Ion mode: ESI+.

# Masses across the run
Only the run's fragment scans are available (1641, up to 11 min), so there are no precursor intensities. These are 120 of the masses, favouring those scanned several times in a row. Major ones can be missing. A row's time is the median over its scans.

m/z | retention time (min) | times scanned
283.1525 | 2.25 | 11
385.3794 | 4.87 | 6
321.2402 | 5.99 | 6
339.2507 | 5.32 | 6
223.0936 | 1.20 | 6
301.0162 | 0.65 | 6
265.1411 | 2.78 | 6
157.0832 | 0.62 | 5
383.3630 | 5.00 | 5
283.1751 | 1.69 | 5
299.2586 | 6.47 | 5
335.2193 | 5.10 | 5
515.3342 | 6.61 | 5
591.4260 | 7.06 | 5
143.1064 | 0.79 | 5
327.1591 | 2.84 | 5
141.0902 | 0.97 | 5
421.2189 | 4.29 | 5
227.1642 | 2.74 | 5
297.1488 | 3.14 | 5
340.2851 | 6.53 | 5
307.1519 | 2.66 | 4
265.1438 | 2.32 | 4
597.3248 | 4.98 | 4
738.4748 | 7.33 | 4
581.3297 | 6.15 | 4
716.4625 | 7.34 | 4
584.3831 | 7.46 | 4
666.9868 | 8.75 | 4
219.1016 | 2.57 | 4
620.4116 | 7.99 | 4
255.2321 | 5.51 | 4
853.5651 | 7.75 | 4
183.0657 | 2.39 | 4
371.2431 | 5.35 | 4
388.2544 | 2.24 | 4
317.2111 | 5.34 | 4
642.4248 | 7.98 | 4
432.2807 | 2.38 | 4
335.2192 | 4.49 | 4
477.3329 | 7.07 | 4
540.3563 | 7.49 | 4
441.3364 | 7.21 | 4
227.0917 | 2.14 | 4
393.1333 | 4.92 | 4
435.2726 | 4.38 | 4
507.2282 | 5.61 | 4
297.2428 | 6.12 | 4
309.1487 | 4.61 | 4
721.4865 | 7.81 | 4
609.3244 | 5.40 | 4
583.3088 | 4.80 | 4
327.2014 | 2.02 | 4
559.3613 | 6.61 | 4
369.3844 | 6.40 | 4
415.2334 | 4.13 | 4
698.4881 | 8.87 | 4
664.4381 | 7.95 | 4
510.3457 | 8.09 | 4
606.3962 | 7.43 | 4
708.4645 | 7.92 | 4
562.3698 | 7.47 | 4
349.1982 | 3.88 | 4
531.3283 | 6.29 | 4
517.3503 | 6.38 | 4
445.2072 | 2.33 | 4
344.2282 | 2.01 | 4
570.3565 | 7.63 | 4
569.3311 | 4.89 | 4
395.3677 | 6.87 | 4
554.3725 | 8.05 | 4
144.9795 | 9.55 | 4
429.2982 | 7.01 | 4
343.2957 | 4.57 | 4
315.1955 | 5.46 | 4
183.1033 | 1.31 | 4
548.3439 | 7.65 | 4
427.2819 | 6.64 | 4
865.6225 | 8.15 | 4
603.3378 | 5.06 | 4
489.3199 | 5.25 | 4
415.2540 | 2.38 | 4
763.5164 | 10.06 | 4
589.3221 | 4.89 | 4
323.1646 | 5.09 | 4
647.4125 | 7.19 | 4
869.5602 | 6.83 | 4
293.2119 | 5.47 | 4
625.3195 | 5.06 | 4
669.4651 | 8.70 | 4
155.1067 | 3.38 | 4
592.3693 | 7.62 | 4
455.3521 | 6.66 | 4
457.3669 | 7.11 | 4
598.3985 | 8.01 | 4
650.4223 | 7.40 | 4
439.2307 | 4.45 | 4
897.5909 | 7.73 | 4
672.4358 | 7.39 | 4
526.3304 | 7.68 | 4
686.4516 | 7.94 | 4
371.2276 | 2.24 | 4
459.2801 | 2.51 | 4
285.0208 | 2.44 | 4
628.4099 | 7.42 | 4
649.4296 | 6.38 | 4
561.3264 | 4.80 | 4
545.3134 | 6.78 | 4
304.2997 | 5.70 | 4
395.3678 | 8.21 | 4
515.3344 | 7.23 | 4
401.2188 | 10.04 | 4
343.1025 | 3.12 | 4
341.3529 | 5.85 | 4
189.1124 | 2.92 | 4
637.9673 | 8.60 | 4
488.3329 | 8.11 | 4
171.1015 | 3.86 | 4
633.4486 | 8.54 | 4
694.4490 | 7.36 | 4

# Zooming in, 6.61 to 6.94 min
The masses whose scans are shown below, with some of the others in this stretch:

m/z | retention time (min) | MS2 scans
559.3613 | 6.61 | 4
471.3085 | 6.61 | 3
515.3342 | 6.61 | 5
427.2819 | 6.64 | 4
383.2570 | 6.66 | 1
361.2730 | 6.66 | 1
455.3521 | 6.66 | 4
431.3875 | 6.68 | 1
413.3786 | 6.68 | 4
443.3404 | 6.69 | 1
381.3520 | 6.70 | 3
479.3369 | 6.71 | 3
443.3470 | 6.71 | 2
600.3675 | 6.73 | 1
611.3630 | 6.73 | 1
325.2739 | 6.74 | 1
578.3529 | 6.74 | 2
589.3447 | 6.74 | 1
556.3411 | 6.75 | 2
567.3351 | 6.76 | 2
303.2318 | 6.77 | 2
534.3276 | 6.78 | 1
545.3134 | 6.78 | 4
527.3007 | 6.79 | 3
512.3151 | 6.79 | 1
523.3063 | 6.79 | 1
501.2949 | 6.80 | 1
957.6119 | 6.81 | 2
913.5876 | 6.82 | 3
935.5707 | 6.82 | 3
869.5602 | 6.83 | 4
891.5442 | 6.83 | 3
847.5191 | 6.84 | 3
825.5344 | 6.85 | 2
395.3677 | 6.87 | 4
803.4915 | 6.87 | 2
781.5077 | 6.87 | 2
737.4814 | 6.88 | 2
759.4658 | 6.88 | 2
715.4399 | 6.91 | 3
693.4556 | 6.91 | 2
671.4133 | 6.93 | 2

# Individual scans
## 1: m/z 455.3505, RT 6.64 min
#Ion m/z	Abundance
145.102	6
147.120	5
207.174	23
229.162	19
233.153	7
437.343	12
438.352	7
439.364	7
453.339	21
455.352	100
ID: Assigned product ions: 233.153 C15H21O2+, 207.174 C14H23O+. Tentative composition C30H47O3+.

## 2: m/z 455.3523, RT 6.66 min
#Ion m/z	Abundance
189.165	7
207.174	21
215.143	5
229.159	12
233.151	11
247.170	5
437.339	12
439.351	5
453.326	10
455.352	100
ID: Assigned product ions: 229.159 C16H21O+, 207.174 C14H23O+. Ion formula C30H47O3+; adduct and structure open.
Possible structures (probability):
CC1(C)CCC23CCC4(C)C(=CCC5C6(C)CCC(O)C(C)(C)C6CCC54C)C2C1OC3=O as [M+H]+: 13%
CC12CCC3(COC1O)C(O)CC1(C)C(=CCC4C5(C)CCC(O)C(C)(C)C5CCC41C)C3C2 as [M+H-H2O]+: 5%
not listed: 82%

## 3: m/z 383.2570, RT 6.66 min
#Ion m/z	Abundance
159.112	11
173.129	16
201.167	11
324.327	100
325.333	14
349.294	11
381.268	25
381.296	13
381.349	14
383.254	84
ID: Tentative composition C23H36NaO3+. Another ion of the same compound would help confirm this. Some main peaks are unassigned, so the spectrum may be mixed.

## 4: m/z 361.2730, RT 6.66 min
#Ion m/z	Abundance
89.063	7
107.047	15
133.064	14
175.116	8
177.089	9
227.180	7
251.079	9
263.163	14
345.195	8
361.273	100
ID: Tentative composition C23H37O3+.

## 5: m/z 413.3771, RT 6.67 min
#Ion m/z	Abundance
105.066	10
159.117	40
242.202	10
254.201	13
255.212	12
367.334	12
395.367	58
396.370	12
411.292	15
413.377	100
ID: Losses from the precursor: C2H6O to 367.334. Peaks explained: 395.367 C29H47+, 159.117 C12H15+. Ion formula C29H49O+; adduct and structure open.

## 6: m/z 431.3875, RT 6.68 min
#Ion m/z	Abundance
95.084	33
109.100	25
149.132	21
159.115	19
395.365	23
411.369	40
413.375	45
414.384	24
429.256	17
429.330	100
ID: Losses from the precursor: H2O to 413.375, 2 H2O to 395.365. Peaks explained: 413.375 C29H49O+, 149.132 C11H17+, 109.100 C8H13+. Tentative composition C29H51O2+.

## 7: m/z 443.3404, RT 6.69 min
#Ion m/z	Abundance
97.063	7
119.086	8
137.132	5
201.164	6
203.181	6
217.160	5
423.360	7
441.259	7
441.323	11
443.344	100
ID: By mass alone: 137.132 C10H17+. No confident formula. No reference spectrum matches.

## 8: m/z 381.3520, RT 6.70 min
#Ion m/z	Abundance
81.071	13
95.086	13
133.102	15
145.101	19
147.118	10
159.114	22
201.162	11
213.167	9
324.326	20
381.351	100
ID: Ion formula C28H45+; adduct and structure open. This scan alone may not settle the call.

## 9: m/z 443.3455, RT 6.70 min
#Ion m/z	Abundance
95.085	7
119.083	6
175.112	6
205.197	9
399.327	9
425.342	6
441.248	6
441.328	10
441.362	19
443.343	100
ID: By mass alone: 95.085 C7H11+. No confident formula. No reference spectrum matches.

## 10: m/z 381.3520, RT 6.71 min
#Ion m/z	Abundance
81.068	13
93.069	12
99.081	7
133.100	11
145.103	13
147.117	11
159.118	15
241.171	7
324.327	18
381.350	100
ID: Tentative composition C28H45+. This scan alone may not settle the call.

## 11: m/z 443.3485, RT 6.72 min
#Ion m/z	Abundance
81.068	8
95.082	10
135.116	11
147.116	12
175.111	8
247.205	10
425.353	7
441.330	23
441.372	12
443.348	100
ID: By mass alone: 147.116 C11H15+, 135.116 C10H15+. No confident formula. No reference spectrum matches.

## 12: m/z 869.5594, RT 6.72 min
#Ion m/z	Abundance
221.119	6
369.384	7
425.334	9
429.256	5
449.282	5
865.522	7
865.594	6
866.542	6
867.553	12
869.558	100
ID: No confident formula. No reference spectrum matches.

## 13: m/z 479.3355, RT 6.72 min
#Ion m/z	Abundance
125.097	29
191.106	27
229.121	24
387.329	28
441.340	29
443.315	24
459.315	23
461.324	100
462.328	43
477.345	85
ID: Losses from the precursor: H2O to 461.324, 2 H2O to 443.315. No confident formula. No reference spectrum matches.

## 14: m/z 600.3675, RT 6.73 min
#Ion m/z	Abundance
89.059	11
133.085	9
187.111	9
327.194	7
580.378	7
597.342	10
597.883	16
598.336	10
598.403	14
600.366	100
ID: By mass alone: 89.059 C4H9O2+. Often a marker: 89.059 (polyethylene glycol unit); isomers are possible. No confident formula. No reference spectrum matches.

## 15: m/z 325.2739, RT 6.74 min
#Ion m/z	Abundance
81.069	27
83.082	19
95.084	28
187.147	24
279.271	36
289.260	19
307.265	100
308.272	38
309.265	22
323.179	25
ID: Ion formula C20H37O3+; adduct and structure open.

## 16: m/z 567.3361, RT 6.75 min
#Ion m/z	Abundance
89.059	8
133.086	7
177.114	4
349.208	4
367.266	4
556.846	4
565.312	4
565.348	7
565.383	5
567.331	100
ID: By mass alone: 133.086 C6H13O3+, 89.059 C4H9O2+. Often a marker: 133.086 (polyethylene glycol unit), 89.059 (polyethylene glycol unit); isomers are possible. No confident formula. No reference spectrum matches.

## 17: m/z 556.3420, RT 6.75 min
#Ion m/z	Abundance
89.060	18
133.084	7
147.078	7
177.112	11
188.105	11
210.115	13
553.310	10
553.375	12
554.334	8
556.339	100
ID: By mass alone: 89.060 C4H9O2+. Often a marker: 89.060 (polyethylene glycol unit); isomers are possible. No confident formula. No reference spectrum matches.

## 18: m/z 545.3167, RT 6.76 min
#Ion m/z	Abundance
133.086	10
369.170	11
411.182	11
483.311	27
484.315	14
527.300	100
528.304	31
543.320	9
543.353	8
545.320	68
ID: By mass alone: 133.086 C6H13O3+. No confident formula. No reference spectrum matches.

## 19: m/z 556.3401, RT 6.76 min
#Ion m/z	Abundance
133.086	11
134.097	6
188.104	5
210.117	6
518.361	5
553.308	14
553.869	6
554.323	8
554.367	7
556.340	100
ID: Tentative composition C29H51NO7P+. This spectrum alone may not be enough to confirm it.

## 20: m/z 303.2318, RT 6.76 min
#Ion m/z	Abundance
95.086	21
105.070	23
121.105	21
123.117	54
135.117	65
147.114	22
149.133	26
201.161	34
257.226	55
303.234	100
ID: Losses from the precursor: CH2O2 to 257.226. By mass alone: 135.117 C10H15+, 123.117 C9H15+, 105.070 C8H9+, 95.086 C7H11+. Formula candidates: C20H31O2+, score 0.66. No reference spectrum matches.

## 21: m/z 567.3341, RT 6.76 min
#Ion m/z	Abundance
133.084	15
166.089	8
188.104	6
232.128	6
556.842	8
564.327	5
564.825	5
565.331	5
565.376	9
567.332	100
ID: No confident formula. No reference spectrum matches.

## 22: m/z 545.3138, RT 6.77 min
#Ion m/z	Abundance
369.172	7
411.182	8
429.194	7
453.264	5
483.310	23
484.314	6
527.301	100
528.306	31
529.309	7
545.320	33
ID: Losses from the precursor: H2O to 527.301. Tentative composition C31H45O8+. Another ion of the same compound would help confirm this.

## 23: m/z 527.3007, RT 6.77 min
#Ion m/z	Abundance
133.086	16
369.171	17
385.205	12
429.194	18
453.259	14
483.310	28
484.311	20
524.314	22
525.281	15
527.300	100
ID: Losses from the precursor: CO2 to 483.310. Tentative composition C31H43O7+.

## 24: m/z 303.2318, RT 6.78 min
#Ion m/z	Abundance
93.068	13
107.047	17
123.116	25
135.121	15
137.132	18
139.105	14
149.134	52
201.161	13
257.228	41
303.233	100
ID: Peaks explained: 137.132 C10H17+, 123.116 C9H15+. Ion formula C20H31O2+; adduct and structure open.

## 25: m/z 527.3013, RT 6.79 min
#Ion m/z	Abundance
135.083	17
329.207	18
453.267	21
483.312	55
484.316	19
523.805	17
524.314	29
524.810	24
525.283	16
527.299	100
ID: Losses from the precursor: CO2 to 483.312. Tentative composition C31H43O7+. This scan alone may not settle the call.

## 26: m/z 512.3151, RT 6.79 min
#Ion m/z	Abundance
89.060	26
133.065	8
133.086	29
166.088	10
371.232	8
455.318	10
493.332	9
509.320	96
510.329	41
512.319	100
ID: By mass alone: 133.086 C6H13O3+, 89.060 C4H9O2+. Often a marker: 133.086 (polyethylene glycol unit), 89.060 (polyethylene glycol unit); isomers are possible. No confident formula. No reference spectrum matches.

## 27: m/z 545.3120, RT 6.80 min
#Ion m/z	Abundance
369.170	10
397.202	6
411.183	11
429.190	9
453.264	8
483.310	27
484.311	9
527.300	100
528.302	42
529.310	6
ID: Losses from the precursor: H2O to 527.300. Tentative composition C31H45O8+. Another ion of the same compound would help confirm this.

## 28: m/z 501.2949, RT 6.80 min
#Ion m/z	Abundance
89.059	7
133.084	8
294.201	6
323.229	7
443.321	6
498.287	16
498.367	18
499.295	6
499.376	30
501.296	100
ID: By mass alone: 89.059 C4H9O2+. Often a marker: 89.059 (polyethylene glycol unit); isomers are possible. No confident formula. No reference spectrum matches.

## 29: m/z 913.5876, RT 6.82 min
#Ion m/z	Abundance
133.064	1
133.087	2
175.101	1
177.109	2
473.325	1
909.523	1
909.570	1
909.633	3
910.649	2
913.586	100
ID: Tentative composition C44H90KO16+. Another ion of the same compound would help confirm this.

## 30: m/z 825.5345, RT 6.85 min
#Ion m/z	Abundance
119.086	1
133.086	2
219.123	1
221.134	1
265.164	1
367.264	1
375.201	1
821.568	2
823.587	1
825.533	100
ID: By mass alone: 133.086 C6H13O3+, 119.086 C9H11+. Often a marker: 133.086 (polyethylene glycol unit); isomers are possible. No confident formula. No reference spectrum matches.

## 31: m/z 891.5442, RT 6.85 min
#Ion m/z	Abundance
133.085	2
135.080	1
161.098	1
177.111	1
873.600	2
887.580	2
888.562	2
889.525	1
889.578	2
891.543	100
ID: By mass alone: 135.080 C9H11O+. No confident formula. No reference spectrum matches.

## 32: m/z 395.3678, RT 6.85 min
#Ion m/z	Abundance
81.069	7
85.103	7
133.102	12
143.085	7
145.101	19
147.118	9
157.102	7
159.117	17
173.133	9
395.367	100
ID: Peaks explained: 159.117 C12H15+, 145.101 C11H13+, 133.102 C10H13+. Tentative composition C29H47+.
Possible structures (probability):
Ikshusterol, CCC(CCC(C)C1CCC2C3C(O)C=C4CC(O)CCC4(C)C3CCC12C)C(C)C as [M+H-2H2O]+: 19%
Stigmast-4-ene-3,6-diol, CCC(CCC(C)C1CCC2C3CC(O)C4=CC(O)CCC4(C)C3CCC12C)C(C)C as [M+H-2H2O]+: 4%
CCC(CCC(C)C1CCC2C3C=CC4=CC=CCC4(C)C3CCC12C)C(C)C as [M+H]+: 4%
not listed: 73%

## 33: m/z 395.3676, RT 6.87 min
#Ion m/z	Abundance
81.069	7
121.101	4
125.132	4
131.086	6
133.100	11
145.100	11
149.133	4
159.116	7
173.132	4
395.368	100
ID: Fragment formulas: 159.116 C12H15+, 145.100 C11H13+. Tentative composition C29H47+.
Possible structures (probability):
Ikshusterol, CCC(CCC(C)C1CCC2C3C(O)C=C4CC(O)CCC4(C)C3CCC12C)C(C)C as [M+H-2H2O]+: 19%
Stigmast-4-ene-3,6-diol, CCC(CCC(C)C1CCC2C3CC(O)C4=CC(O)CCC4(C)C3CCC12C)C(C)C as [M+H-2H2O]+: 4%
CCC(CCC(C)C1CCC2C3C=CC4=CC=CCC4(C)C3CCC12C)C(C)C as [M+H]+: 4%
not listed: 73%

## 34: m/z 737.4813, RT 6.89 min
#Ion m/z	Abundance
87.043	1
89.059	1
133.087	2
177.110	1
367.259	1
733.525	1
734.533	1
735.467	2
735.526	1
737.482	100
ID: Tentative composition C36H74KO12+. Another ion of the same compound would help confirm this.

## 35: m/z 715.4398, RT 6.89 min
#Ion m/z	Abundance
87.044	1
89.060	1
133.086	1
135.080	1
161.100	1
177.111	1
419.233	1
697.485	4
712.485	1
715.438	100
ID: By mass alone: 135.080 C9H11O+, 133.086 C6H13O3+, 89.060 C4H9O2+, 87.044 C4H7O2+. Often a marker: 133.086 (polyethylene glycol unit), 89.060 (polyethylene glycol unit); isomers are possible. No confident formula. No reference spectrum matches.

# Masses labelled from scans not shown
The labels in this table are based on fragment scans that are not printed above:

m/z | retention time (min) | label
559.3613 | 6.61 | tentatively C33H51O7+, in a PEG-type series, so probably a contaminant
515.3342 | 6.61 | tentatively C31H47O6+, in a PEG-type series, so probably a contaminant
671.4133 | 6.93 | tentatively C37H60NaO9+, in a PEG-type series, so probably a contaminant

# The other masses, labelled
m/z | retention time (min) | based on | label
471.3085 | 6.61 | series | probably an ethoxylated polymer, one of a series with steps of C2H4O
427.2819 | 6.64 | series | probably an ethoxylated polymer, one of a series with steps of C2H4O
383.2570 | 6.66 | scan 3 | tentatively C23H36NaO3+ (the spectrum may be mixed), in a PEG-type series, so probably a contaminant
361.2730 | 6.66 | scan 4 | tentatively C23H37O3+
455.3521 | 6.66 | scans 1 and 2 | tentatively C30H47O3+
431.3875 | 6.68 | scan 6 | tentatively C29H51O2+
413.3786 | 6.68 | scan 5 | probably C29H49O+
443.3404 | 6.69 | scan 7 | unknown
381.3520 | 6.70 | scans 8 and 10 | probably C28H45+
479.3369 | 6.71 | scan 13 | unknown
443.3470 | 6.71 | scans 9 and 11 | unknown
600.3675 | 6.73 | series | probably an ethoxylated polymer, one of a series with steps of C2H4O
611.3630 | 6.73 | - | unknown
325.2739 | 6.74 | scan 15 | probably C20H37O3+
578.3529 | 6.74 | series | probably an ethoxylated polymer, one of a series with steps of C2H4O
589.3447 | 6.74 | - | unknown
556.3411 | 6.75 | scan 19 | tentatively C29H51NO7P+, in a PEG-type series, so probably a contaminant
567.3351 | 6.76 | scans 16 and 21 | unknown
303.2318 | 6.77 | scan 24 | probably C20H31O2+
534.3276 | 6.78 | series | probably an ethoxylated polymer, one of a series with steps of C2H4O
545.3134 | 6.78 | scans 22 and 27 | tentatively C31H45O8+
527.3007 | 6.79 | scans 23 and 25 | tentatively C31H43O7+
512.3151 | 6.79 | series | probably an ethoxylated polymer, one of a series with steps of C2H4O
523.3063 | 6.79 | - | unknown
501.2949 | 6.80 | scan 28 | unknown
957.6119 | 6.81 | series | probably an ethoxylated polymer, one of a series with steps of C2H4O
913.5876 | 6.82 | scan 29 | tentatively C44H90KO16+, in a PEG-type series, so probably a contaminant
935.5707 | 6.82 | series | probably an ethoxylated polymer, one of a series with steps of C2H4O
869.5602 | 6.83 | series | probably an ethoxylated polymer, one of a series with steps of C2H4O
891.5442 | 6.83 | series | probably an ethoxylated polymer, one of a series with steps of C2H4O
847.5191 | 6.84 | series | probably an ethoxylated polymer, one of a series with steps of C2H4O
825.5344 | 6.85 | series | probably an ethoxylated polymer, one of a series with steps of C2H4O
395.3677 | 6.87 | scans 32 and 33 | tentatively C29H47+
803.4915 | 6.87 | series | probably an ethoxylated polymer, one of a series with steps of C2H4O
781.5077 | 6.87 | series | probably an ethoxylated polymer, one of a series with steps of C2H4O
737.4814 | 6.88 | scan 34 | tentatively C36H74KO12+, in a PEG-type series, so probably a contaminant
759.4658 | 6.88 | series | probably an ethoxylated polymer, one of a series with steps of C2H4O
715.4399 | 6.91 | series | probably an ethoxylated polymer, one of a series with steps of C2H4O
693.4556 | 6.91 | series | probably an ethoxylated polymer, one of a series with steps of C2H4O